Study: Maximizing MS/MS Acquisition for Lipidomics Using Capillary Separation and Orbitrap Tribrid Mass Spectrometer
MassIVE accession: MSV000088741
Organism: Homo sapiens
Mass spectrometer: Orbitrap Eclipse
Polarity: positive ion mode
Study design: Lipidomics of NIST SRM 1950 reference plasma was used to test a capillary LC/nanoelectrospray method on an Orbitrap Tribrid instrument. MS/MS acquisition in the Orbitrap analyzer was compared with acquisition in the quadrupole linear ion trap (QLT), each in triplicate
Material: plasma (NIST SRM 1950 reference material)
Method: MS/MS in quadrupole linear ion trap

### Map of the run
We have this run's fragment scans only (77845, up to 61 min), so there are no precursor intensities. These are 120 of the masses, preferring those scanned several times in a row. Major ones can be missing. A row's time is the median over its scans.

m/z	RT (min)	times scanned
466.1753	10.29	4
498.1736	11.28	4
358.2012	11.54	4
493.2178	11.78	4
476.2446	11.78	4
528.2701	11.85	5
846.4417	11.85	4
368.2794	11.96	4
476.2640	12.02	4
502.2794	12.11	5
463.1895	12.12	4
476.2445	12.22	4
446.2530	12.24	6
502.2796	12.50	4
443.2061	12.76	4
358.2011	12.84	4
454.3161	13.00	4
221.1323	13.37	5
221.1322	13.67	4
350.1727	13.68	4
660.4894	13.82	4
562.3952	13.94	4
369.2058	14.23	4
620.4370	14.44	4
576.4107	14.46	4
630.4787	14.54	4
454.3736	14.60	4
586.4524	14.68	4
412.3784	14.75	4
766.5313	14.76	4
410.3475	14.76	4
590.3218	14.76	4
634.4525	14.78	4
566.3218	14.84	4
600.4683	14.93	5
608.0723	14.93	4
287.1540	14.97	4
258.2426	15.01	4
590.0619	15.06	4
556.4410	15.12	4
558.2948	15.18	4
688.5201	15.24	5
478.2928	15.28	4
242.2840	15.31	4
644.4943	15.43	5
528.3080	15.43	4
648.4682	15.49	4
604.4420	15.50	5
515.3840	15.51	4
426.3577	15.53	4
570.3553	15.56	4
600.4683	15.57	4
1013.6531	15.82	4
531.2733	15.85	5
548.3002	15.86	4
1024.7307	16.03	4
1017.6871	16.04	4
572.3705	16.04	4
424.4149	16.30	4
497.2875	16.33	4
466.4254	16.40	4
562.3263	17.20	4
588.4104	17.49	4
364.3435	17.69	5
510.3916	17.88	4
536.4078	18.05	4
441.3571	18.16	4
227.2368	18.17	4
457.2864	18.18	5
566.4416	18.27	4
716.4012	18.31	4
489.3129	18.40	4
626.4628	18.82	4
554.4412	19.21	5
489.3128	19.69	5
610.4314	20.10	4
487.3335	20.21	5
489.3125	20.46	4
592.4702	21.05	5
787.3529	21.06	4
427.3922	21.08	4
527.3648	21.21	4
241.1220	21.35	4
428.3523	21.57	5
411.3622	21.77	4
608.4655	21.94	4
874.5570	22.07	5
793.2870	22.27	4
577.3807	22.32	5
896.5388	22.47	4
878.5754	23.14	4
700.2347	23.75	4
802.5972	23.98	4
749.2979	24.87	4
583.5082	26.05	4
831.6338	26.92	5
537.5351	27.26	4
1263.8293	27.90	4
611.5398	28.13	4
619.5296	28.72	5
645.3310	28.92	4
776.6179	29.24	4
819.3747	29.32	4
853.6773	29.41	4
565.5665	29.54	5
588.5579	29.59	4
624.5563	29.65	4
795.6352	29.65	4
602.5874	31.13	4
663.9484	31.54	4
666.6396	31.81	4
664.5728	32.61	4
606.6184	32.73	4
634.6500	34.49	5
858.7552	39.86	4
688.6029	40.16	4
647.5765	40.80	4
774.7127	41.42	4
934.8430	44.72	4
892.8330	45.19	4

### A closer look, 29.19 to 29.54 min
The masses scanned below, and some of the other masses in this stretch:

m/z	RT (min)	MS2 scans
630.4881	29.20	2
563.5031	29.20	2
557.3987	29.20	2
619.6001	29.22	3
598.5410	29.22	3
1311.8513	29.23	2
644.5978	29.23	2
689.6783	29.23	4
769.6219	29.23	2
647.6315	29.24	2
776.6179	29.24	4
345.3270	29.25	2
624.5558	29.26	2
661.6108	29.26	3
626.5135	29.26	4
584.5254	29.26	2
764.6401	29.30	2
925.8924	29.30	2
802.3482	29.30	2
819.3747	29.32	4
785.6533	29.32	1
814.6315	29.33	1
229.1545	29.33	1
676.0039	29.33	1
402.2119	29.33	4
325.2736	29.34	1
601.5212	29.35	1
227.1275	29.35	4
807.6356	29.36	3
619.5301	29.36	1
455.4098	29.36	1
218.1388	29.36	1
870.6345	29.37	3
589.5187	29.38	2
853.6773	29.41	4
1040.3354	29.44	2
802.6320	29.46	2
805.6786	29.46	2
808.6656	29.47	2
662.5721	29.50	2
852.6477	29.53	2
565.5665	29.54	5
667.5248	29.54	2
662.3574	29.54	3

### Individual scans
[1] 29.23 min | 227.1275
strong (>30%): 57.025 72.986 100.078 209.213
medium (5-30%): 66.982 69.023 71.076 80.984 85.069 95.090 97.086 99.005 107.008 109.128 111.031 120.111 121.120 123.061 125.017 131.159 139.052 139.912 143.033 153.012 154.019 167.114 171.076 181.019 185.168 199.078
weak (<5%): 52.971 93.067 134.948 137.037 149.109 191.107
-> Composition C12H19O4+; not identified further. A better scan would help confirm this. Much of the strong signal is not assigned to this ion.

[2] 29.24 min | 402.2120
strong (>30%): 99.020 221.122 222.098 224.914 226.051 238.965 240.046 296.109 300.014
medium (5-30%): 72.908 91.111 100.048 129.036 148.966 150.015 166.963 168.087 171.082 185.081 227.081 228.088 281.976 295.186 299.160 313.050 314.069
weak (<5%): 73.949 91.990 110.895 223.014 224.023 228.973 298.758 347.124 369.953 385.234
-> Reads as siloxane background ion. A better scan would help confirm this.

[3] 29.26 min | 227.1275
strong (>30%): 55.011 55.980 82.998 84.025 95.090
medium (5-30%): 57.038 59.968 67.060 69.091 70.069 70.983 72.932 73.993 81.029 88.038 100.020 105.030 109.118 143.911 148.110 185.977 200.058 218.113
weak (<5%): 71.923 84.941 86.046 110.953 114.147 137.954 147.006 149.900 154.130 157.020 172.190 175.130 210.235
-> Composition C12H19O4+; not identified further. A better scan would help confirm this. Much of the strong signal is not assigned to this ion.

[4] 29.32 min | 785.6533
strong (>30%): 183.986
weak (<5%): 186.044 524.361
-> Tentative composition C45H90N2O6P+.

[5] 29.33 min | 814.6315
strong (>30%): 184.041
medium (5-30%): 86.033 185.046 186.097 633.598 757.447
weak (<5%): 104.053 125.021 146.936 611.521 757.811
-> Tentative composition C46H89NO8P+.

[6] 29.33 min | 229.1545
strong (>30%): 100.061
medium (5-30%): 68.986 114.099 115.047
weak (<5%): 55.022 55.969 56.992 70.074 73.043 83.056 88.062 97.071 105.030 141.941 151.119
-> Tentative composition C11H21N2O3+. A better scan would help confirm this. Much of the strong signal is not assigned to this ion.

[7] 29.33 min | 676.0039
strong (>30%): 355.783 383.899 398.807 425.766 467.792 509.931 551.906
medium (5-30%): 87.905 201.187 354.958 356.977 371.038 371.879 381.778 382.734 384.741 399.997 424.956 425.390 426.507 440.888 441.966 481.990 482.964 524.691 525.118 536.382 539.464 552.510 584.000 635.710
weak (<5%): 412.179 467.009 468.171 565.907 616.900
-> Reads as inorganic or metal-containing ion.

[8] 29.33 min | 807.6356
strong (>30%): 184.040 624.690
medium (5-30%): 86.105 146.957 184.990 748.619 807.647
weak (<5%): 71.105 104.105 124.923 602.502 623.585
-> C45H89N2NaO6P+; most likely C45H89N2O6P as [M+Na]+. No structure assigned. A better scan would help confirm this.

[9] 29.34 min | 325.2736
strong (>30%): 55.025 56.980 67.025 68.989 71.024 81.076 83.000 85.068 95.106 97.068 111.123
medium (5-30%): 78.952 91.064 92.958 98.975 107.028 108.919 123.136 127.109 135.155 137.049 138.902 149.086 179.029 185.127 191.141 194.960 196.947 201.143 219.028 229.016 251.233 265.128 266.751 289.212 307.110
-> No annotation.

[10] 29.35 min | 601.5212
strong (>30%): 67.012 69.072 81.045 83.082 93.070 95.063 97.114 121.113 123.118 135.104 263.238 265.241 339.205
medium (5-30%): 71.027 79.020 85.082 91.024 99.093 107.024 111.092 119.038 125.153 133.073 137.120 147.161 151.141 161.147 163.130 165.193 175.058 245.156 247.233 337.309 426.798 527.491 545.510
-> Not annotated.

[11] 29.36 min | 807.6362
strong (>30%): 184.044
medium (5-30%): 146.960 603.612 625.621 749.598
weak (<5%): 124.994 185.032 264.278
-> Tentative composition C45H89N2NaO6P+. A better scan would help confirm this.

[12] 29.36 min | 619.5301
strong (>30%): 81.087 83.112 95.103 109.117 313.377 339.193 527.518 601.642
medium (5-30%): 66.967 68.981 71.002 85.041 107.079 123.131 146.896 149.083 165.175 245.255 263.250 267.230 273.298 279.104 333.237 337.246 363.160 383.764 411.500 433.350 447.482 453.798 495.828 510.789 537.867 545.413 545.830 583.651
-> Tentative composition C39H71O5+. Another ion of the same compound would help confirm this.

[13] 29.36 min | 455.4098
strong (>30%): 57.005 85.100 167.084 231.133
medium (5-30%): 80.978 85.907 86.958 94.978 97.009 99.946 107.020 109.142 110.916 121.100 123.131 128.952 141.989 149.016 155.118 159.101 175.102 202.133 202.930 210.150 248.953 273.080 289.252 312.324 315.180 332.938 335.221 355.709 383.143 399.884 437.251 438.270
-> No confident match or formula.

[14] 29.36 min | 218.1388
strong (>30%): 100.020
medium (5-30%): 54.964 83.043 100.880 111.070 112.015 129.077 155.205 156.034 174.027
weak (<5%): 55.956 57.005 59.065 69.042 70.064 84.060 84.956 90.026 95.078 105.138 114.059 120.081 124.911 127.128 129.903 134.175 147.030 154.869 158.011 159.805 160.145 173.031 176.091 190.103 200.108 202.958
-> Tentative composition C10H20NO4+. Much of the strong signal is not assigned to this ion.

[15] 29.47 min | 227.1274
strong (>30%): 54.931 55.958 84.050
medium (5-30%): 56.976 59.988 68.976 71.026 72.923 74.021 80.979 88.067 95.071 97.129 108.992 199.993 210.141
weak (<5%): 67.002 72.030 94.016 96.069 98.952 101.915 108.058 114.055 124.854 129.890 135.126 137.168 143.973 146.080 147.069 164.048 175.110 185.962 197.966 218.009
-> Tentative composition C12H19O4+. A better scan would help confirm this. Much of the strong signal is not assigned to this ion.

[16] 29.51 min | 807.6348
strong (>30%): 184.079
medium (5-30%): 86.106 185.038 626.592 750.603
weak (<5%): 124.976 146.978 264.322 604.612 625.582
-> Tentative composition C45H89N2NaO6P+. A better scan would help confirm this.

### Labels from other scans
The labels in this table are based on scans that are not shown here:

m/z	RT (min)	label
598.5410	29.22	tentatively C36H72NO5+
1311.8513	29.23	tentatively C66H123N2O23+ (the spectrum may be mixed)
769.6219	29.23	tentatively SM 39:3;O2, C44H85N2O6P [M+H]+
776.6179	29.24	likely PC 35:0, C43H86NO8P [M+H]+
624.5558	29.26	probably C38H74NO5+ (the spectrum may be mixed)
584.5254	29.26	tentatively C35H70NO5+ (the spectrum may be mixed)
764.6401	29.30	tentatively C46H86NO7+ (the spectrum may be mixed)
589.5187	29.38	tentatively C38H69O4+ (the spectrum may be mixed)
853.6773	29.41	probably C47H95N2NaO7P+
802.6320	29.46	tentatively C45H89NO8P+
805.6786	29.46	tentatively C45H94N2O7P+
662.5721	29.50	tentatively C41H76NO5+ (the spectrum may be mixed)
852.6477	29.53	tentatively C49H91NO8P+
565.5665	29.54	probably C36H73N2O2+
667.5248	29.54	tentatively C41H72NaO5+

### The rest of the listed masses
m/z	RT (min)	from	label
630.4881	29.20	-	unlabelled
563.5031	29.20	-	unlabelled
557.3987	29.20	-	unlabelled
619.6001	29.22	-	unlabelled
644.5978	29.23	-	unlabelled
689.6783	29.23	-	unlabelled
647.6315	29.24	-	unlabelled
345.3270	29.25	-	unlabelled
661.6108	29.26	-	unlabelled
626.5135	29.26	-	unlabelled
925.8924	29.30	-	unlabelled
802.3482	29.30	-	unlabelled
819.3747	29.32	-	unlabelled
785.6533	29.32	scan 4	tentatively C45H90N2O6P+
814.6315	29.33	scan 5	tentatively C46H89NO8P+
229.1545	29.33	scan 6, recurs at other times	tentatively C11H21N2O3+ (the spectrum may be mixed) (perhaps background, or a peak's tail)
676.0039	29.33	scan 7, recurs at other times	probably an inorganic or metal-containing ion (perhaps background, or a peak's tail)
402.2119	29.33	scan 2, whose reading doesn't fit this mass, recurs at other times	unlabelled (perhaps background, or a peak's tail)
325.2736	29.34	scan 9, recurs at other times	unlabelled (perhaps background, or a peak's tail)
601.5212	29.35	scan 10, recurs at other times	unlabelled (perhaps background, or a peak's tail)
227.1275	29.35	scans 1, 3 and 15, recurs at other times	probably C12H19O4+ (the spectrum may be mixed) (perhaps background, or a peak's tail)
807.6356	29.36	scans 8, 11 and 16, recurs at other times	probably C45H89N2O6P [M+Na]+ (perhaps background, or a peak's tail)
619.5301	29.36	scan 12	tentatively C39H71O5+
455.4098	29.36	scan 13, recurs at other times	unlabelled (perhaps background, or a peak's tail)
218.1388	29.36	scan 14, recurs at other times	tentatively C10H20NO4+ (the spectrum may be mixed) (perhaps background, or a peak's tail)
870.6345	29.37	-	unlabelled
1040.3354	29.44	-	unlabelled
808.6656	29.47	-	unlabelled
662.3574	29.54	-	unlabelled